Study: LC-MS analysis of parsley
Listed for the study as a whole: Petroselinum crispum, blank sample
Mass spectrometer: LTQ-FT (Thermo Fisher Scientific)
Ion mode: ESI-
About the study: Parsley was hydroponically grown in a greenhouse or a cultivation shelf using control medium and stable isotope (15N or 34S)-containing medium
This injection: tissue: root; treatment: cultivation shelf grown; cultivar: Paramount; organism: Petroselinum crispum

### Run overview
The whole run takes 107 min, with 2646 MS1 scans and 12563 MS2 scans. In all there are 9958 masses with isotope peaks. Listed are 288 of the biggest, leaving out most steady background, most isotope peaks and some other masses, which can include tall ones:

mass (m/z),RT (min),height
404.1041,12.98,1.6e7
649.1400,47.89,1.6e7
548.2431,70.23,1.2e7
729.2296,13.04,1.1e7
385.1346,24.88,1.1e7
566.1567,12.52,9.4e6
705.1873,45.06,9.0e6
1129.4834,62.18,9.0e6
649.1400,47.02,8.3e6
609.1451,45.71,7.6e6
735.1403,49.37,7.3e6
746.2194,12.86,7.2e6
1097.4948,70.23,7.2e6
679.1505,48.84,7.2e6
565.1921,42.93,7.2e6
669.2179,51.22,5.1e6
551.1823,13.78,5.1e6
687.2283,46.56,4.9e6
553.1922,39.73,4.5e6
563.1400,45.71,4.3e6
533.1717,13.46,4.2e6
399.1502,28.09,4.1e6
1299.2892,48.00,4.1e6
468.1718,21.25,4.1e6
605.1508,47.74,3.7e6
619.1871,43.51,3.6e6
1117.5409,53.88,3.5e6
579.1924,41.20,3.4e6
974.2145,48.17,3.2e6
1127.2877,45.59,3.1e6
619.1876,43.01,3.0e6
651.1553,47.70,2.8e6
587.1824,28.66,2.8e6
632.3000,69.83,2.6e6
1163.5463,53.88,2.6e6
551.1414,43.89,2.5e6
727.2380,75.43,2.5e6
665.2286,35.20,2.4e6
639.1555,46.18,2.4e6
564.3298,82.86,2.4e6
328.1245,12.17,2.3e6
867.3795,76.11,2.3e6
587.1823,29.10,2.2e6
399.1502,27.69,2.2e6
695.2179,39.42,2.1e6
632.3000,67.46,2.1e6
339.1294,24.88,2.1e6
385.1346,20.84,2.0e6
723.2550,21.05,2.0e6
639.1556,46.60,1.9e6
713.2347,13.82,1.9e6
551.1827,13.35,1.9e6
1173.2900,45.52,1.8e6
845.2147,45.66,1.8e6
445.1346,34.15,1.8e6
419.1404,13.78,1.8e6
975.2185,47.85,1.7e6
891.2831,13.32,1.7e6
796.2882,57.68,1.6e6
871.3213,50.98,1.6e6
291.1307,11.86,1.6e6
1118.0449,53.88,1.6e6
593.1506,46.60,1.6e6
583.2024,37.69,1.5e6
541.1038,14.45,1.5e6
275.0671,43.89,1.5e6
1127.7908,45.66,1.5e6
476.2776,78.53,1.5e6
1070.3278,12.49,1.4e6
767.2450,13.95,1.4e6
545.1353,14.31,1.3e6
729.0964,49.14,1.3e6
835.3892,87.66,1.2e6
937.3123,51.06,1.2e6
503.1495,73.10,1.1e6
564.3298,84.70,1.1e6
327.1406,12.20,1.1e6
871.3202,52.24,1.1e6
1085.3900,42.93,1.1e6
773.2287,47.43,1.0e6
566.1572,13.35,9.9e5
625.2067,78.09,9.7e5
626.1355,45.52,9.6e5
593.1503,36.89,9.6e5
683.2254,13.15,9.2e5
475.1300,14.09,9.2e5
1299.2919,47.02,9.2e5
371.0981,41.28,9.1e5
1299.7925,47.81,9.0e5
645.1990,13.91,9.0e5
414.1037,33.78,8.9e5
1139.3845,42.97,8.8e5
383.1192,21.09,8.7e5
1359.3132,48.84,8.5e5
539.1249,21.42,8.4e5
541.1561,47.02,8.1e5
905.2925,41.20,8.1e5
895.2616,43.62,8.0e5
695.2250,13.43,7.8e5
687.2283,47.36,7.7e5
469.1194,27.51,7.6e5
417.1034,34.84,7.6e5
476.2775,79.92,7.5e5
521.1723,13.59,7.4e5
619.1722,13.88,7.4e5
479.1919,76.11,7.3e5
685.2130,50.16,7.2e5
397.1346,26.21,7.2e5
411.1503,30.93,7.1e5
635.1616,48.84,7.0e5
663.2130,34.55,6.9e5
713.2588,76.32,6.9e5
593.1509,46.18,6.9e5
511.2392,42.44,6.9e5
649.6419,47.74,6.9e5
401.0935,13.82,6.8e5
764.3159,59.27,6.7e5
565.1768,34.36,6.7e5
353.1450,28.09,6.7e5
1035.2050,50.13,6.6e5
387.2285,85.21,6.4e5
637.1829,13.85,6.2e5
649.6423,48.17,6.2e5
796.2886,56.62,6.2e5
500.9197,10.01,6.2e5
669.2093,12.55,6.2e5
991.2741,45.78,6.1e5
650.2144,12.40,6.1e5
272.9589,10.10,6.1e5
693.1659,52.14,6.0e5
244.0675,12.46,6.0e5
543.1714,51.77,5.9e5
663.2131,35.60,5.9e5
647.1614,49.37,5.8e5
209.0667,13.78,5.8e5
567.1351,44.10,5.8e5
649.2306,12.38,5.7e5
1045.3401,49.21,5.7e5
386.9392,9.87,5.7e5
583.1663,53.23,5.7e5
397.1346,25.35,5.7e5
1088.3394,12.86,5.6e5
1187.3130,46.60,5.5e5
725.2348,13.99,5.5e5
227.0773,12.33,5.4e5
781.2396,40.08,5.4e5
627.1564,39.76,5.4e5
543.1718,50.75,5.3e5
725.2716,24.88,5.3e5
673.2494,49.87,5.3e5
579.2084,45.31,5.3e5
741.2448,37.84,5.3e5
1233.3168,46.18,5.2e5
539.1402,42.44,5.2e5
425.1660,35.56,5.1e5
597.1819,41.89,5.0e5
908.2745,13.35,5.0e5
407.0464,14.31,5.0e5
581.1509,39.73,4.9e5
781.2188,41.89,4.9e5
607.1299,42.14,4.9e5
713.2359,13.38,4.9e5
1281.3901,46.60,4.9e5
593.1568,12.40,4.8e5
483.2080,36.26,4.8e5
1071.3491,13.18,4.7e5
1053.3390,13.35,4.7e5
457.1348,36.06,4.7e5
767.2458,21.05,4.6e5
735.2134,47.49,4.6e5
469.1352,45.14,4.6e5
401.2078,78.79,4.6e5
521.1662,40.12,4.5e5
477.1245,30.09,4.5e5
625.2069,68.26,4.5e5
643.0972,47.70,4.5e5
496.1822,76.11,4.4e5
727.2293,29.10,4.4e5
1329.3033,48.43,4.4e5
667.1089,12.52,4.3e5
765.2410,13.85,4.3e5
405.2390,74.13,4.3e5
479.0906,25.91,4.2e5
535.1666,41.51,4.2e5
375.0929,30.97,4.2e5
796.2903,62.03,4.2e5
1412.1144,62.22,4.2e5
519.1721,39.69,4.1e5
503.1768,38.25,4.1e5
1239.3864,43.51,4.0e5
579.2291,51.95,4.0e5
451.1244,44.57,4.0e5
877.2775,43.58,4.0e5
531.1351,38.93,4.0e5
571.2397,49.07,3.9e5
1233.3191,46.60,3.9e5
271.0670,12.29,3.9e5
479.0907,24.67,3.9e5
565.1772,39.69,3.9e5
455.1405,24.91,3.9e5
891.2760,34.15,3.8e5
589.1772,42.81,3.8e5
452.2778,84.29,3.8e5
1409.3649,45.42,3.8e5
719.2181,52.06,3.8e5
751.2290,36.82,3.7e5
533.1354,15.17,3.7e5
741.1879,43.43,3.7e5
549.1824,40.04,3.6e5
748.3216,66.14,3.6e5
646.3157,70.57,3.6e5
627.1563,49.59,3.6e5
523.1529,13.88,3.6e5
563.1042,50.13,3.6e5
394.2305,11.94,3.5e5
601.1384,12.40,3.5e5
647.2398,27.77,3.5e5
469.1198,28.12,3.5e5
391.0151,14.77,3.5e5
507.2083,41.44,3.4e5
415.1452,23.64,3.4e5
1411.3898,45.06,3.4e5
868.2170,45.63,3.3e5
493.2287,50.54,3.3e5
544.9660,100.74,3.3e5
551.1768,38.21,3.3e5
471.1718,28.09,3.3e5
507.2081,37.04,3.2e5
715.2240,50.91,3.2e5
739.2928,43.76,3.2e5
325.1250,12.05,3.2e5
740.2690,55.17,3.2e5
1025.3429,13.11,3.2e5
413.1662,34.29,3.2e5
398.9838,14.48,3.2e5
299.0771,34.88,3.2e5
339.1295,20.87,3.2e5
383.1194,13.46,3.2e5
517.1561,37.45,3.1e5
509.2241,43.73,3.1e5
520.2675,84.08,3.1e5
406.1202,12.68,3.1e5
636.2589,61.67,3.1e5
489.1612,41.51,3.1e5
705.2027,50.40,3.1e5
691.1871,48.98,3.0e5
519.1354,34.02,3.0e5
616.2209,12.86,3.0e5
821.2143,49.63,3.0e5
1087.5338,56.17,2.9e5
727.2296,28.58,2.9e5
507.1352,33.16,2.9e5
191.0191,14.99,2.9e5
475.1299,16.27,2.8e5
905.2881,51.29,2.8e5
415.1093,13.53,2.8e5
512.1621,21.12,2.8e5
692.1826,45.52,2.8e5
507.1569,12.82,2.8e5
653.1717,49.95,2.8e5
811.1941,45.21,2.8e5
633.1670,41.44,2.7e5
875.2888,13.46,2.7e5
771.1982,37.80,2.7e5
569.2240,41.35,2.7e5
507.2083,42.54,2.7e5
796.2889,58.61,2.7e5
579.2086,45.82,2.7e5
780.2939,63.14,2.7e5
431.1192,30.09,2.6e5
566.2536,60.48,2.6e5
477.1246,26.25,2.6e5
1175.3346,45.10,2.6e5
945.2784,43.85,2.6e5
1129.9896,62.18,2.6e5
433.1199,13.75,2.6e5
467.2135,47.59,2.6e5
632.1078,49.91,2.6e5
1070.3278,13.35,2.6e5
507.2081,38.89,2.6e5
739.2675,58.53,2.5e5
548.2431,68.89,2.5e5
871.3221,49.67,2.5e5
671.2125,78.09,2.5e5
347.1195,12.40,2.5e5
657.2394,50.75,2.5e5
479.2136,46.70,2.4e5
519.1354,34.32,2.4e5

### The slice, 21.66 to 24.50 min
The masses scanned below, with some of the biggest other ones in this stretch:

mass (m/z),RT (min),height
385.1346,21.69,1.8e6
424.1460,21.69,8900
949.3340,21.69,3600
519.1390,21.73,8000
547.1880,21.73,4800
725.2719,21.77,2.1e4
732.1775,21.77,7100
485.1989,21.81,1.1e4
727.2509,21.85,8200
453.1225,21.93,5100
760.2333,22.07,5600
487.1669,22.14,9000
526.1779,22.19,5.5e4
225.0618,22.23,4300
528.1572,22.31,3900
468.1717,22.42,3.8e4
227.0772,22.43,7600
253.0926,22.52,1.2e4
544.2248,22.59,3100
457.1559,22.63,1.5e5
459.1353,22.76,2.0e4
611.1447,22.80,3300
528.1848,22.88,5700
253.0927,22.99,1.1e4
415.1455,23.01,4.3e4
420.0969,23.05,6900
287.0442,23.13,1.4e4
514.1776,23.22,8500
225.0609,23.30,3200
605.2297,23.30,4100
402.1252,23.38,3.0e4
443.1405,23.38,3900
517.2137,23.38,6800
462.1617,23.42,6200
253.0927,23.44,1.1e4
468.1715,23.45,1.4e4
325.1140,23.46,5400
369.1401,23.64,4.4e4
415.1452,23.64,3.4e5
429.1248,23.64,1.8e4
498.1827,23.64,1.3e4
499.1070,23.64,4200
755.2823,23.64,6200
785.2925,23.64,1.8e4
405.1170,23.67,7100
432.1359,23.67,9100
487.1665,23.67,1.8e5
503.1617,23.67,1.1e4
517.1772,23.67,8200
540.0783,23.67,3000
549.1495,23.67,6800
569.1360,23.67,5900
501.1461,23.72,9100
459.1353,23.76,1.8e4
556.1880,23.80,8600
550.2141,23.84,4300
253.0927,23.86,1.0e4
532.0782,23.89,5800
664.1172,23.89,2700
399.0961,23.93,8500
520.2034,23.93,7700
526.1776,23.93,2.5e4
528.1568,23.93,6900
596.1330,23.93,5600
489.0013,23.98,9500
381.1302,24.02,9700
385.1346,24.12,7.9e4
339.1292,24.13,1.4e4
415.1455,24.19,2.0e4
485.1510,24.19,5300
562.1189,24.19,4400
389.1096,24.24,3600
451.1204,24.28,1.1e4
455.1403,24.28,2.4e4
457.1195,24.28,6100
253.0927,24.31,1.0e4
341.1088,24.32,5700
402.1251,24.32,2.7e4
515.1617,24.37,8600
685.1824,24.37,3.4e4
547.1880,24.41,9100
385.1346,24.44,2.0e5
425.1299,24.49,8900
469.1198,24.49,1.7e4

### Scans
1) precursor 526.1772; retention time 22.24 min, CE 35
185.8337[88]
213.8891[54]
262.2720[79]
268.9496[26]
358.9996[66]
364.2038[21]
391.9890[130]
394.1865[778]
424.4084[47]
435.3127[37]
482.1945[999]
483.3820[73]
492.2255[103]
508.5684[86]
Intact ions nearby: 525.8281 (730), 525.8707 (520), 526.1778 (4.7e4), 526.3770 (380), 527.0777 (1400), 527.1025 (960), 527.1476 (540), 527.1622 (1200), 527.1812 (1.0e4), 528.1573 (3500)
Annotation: Tentative formulas, best first: C24H34NO8P2- 0.30.

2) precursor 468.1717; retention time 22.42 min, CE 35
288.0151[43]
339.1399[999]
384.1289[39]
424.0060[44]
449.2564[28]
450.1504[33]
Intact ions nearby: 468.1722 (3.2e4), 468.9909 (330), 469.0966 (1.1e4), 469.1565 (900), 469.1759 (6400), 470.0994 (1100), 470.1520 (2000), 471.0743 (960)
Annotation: Tentative formulas, best first: C30H27ClNO2- 0.18.

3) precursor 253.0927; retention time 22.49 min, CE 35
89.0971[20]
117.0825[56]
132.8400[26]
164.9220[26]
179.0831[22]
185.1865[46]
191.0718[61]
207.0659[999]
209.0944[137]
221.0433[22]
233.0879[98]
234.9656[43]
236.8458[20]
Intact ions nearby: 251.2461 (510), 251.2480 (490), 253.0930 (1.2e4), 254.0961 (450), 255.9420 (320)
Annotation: Ion formula probably C9H17O8-. This scan alone may not settle the call. Some main peaks are unassigned, so the spectrum may be mixed.

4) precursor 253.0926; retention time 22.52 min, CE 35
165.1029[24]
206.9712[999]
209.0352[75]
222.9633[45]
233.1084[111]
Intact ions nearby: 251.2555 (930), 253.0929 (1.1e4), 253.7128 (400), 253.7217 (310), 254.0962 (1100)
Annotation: Ion formula probably C9H17O8-. Some main peaks are unassigned, so the spectrum may be mixed.

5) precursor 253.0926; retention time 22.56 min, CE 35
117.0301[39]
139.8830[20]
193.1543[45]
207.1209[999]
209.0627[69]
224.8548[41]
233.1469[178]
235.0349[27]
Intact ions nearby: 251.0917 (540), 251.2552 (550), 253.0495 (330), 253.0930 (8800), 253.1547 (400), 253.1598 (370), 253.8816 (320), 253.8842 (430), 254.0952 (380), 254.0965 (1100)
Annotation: Ion formula probably C9H17O8-. This scan alone may not settle the call. Some main peaks are unassigned, so the spectrum may be mixed.

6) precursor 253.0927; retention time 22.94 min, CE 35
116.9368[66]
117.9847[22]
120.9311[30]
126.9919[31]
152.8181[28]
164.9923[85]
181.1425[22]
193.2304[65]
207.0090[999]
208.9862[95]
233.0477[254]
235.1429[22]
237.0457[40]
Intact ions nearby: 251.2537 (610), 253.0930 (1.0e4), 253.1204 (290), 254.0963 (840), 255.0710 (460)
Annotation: Ion formula probably C9H17O8-. Some main peaks are unassigned, so the spectrum may be mixed.

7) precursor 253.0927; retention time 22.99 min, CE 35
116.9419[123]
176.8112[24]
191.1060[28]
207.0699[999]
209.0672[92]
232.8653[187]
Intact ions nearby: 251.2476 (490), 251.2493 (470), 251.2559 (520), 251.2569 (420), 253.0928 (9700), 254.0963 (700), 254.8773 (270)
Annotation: Ion formula probably C9H17O8-. Some main peaks are unassigned, so the spectrum may be mixed.

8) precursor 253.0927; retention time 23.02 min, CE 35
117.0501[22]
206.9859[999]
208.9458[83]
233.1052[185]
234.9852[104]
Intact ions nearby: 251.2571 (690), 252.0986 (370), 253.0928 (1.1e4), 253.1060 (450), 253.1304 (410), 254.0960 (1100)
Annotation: Ion formula probably C9H17O8-. This scan alone may not settle the call. Some main peaks are unassigned, so the spectrum may be mixed.

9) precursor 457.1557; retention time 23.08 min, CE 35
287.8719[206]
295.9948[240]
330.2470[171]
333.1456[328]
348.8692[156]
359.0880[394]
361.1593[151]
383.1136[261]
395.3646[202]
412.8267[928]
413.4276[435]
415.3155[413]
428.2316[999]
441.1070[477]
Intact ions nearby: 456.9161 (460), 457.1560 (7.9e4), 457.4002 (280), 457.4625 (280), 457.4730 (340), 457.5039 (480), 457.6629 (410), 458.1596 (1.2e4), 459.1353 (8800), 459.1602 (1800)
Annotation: Ion formula probably C17H29O14-. Another ion of the same compound would help confirm this. Some main peaks are unassigned, so the spectrum may be mixed.

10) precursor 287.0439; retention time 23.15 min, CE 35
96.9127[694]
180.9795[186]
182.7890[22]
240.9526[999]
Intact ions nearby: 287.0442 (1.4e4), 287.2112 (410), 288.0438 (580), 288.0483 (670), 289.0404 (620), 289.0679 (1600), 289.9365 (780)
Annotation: Reads as inorganic or metal-containing ion.

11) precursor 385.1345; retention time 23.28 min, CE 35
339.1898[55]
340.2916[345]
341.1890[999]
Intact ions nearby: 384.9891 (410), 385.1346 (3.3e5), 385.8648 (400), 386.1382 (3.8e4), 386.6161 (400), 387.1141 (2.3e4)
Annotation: Ion formula C14H25O12-; adduct and structure open. Another ion of the same compound would help confirm this. Some main peaks are unassigned, so the spectrum may be mixed.

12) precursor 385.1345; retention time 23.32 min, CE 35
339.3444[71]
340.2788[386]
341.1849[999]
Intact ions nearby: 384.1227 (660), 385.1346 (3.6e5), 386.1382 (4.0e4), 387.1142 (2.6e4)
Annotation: Ion formula C14H25O12-; adduct and structure open. Another ion of the same compound would help confirm this. Some main peaks are unassigned, so the spectrum may be mixed.

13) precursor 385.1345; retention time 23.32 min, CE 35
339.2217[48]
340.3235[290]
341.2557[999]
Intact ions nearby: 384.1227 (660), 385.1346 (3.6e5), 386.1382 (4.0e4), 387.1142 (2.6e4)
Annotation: Ion formula C14H25O12-; adduct and structure open. Another ion of the same compound would help confirm this. Some main peaks are unassigned, so the spectrum may be mixed.

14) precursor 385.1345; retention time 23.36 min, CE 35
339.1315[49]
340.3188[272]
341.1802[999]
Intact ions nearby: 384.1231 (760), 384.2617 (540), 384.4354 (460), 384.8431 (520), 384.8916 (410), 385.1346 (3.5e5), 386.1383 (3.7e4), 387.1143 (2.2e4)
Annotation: Ion formula probably C14H25O12-. Some main peaks are unassigned, so the spectrum may be mixed.

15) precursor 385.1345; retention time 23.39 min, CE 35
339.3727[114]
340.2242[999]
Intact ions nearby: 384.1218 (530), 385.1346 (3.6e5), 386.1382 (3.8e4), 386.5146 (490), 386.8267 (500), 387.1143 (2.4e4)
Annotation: Ion formula C14H25O12-; adduct and structure open. Another ion of the same compound would help confirm this. Some main peaks are unassigned, so the spectrum may be mixed.

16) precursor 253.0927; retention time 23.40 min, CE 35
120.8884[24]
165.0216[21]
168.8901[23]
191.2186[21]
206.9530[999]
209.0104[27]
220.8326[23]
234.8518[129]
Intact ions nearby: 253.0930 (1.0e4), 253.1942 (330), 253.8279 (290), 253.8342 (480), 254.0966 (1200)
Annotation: Ion formula probably C9H17O8-. This scan alone may not settle the call. Some main peaks are unassigned, so the spectrum may be mixed.

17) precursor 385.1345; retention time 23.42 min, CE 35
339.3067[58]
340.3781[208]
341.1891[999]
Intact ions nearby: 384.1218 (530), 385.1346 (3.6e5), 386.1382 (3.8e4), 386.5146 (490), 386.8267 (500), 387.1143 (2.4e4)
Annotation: Ion formula probably C14H25O12-. Another ion of the same compound would help confirm this. Some main peaks are unassigned, so the spectrum may be mixed.

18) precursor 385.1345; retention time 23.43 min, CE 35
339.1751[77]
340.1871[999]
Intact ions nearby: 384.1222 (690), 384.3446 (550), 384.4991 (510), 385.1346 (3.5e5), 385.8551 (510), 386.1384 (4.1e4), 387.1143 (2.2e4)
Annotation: Ion formula C14H25O12-; adduct and structure open. Another ion of the same compound would help confirm this. Some main peaks are unassigned, so the spectrum may be mixed.

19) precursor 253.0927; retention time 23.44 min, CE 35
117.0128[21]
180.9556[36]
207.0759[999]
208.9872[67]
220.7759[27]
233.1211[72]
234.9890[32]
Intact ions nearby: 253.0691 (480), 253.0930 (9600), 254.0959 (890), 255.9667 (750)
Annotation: Ion formula probably C9H17O8-. This scan alone may not settle the call. Some main peaks are unassigned, so the spectrum may be mixed.

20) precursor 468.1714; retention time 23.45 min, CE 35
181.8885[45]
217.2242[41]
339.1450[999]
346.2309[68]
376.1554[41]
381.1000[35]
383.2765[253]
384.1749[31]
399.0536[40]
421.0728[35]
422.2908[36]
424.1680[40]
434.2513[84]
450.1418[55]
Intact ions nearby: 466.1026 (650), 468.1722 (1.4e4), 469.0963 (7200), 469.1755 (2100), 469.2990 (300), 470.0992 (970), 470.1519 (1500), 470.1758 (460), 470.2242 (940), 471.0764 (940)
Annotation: Tentative formulas, best first: C18H30NO13- 0.28.

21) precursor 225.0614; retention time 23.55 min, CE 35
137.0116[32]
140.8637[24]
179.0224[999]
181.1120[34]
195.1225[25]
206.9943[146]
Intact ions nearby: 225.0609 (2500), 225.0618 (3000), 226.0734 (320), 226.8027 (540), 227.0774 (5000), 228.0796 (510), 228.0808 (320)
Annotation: Ion formula C7H13O8-; adduct and structure open. This scan alone may not settle the call. Some main peaks are unassigned, so the spectrum may be mixed.

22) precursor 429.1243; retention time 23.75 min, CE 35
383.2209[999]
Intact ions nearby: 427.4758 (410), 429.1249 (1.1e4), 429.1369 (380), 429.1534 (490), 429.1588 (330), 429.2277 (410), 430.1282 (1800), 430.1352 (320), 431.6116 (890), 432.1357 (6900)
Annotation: Ion formula probably C15H25O14-. This scan alone may not settle the call. Some main peaks are unassigned, so the spectrum may be mixed.

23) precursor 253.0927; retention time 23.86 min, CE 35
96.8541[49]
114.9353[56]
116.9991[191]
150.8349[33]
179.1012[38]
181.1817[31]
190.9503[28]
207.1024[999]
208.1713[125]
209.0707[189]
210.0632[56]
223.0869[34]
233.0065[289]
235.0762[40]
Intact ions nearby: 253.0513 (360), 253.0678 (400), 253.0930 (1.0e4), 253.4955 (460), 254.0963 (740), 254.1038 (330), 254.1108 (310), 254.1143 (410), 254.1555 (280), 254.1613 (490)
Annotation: Ion formula probably C9H17O8-. Some main peaks are unassigned, so the spectrum may be mixed.

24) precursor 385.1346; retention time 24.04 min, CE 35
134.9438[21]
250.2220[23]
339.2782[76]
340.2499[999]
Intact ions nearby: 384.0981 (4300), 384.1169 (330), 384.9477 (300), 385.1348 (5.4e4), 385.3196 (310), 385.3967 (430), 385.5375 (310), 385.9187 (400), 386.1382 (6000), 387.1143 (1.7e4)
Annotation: Ion formula probably C14H25O12-. Another ion of the same compound would help confirm this. Some main peaks are unassigned, so the spectrum may be mixed.

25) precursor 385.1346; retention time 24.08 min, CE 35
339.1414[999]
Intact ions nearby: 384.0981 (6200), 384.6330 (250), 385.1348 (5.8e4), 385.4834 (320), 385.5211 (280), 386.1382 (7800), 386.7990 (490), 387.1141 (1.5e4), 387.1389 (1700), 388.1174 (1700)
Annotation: Ion formula C14H25O12-; adduct and structure open. Another ion of the same compound would help confirm this. Some main peaks are unassigned, so the spectrum may be mixed.

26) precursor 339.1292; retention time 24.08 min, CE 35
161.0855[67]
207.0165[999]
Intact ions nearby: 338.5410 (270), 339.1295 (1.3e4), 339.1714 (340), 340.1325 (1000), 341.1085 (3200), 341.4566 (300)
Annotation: Ion formula C13H23O10-; adduct and structure open. This scan alone may not settle the call.

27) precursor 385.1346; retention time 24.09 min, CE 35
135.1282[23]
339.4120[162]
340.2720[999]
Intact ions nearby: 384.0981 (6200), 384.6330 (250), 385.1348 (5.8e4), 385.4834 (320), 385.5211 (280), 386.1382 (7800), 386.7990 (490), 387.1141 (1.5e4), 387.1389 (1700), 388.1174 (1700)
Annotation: Ion formula C14H25O12-; adduct and structure open. Another ion of the same compound would help confirm this. Some main peaks are unassigned, so the spectrum may be mixed.

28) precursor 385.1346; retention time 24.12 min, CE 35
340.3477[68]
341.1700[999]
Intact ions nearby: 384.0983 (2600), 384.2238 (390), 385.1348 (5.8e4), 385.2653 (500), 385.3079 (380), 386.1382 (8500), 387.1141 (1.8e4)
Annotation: Ion formula C14H25O12-; adduct and structure open. Another ion of the same compound would help confirm this. Some main peaks are unassigned, so the spectrum may be mixed.

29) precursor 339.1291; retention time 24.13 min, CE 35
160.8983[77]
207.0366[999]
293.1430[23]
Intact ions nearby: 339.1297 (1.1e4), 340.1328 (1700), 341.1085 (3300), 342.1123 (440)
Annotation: Ion formula C13H23O10-; adduct and structure open. This scan alone may not settle the call.

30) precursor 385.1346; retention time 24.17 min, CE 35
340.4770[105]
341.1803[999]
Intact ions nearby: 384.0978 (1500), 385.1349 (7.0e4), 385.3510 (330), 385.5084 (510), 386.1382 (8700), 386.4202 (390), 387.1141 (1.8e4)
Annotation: Ion formula C14H25O12-; adduct and structure open. Another ion of the same compound would help confirm this. Some main peaks are unassigned, so the spectrum may be mixed.

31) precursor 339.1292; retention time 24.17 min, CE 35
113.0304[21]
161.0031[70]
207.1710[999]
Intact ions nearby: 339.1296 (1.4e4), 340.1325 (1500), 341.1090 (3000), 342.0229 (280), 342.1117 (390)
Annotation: Ion formula C13H23O10-; adduct and structure open. This scan alone may not settle the call. Some main peaks are unassigned, so the spectrum may be mixed.

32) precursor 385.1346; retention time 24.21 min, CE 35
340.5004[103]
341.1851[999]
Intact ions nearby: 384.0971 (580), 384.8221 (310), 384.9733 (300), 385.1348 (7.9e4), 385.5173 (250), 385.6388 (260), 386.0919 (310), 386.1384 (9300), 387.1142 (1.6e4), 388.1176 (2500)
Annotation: Ion formula C14H25O12-; adduct and structure open. Another ion of the same compound would help confirm this. Some main peaks are unassigned, so the spectrum may be mixed.

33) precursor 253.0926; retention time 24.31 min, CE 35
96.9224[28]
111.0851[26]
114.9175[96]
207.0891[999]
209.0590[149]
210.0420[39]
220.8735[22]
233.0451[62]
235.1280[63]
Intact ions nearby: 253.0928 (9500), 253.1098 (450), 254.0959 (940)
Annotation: Ion formula probably C9H17O8-.

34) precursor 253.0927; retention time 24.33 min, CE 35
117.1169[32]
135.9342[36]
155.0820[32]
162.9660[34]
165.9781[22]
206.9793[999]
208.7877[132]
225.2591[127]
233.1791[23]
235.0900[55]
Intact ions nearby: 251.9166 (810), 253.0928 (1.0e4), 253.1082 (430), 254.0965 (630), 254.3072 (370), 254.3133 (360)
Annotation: Ion formula probably C9H17O8-. This scan alone may not settle the call. Some main peaks are unassigned, so the spectrum may be mixed.

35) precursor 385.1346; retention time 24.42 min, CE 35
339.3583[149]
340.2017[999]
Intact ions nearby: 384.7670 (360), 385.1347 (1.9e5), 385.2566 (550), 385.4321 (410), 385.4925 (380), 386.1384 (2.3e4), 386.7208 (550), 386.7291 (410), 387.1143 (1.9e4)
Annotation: Ion formula C14H25O12-; adduct and structure open. Another ion of the same compound would help confirm this. Some main peaks are unassigned, so the spectrum may be mixed.

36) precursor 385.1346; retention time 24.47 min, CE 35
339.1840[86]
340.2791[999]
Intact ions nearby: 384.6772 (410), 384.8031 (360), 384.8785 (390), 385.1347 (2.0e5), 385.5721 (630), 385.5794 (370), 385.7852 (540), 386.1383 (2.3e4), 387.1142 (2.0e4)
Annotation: Ion formula C14H25O12-; adduct and structure open. Another ion of the same compound would help confirm this. Some main peaks are unassigned, so the spectrum may be mixed.

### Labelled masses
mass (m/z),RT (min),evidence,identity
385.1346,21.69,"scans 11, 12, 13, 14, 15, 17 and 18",probably C14H25O12- (the spectrum may be mixed)
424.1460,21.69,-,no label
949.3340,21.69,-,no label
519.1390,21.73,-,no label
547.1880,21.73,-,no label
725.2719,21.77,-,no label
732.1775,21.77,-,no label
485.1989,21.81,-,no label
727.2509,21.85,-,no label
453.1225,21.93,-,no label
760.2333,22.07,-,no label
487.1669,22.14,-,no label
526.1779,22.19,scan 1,no label
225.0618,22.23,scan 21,probably C7H13O8- (the spectrum may be mixed)
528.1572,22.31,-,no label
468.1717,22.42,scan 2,no label
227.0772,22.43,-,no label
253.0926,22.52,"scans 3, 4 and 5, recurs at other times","tentatively C9H17O8- (the spectrum may be mixed) (perhaps background, or a peak's tail)"
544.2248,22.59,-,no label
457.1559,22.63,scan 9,tentatively C17H29O14- (the spectrum may be mixed)
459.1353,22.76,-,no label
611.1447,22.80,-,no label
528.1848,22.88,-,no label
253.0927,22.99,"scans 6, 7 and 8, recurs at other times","tentatively C9H17O8- (the spectrum may be mixed) (perhaps background, or a peak's tail)"
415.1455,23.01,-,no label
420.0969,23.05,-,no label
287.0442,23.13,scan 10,probably an inorganic or metal-containing ion
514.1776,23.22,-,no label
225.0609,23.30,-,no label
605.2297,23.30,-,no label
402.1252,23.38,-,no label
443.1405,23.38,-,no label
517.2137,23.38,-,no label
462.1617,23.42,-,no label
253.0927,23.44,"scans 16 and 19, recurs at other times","tentatively C9H17O8- (the spectrum may be mixed) (perhaps background, or a peak's tail)"
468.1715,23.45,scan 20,no label
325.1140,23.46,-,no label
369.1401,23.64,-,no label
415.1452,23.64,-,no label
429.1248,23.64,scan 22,tentatively C15H25O14- (the spectrum may be mixed)
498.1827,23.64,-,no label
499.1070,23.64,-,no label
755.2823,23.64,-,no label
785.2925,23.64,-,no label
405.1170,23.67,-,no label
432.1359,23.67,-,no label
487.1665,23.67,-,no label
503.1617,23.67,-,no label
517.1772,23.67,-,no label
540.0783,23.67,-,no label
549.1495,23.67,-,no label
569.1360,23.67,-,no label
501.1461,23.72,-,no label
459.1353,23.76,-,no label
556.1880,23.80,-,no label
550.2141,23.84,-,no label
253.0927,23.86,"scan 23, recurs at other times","tentatively C9H17O8- (the spectrum may be mixed) (perhaps background, or a peak's tail)"
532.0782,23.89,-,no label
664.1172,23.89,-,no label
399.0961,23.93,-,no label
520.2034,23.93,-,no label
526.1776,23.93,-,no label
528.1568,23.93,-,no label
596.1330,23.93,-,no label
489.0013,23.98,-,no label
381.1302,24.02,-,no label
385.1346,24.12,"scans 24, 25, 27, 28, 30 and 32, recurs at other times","tentatively C14H25O12- (the spectrum may be mixed) (perhaps background, or a peak's tail)"
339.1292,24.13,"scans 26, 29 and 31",probably C13H23O10-
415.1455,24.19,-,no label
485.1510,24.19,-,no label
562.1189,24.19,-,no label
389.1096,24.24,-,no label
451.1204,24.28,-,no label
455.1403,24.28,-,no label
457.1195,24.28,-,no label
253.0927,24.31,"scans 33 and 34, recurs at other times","tentatively C9H17O8- (perhaps background, or a peak's tail)"
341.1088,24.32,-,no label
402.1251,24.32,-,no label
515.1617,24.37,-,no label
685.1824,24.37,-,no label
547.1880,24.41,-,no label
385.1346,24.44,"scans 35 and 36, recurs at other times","probably C14H25O12- (the spectrum may be mixed) (perhaps background, or a peak's tail)"
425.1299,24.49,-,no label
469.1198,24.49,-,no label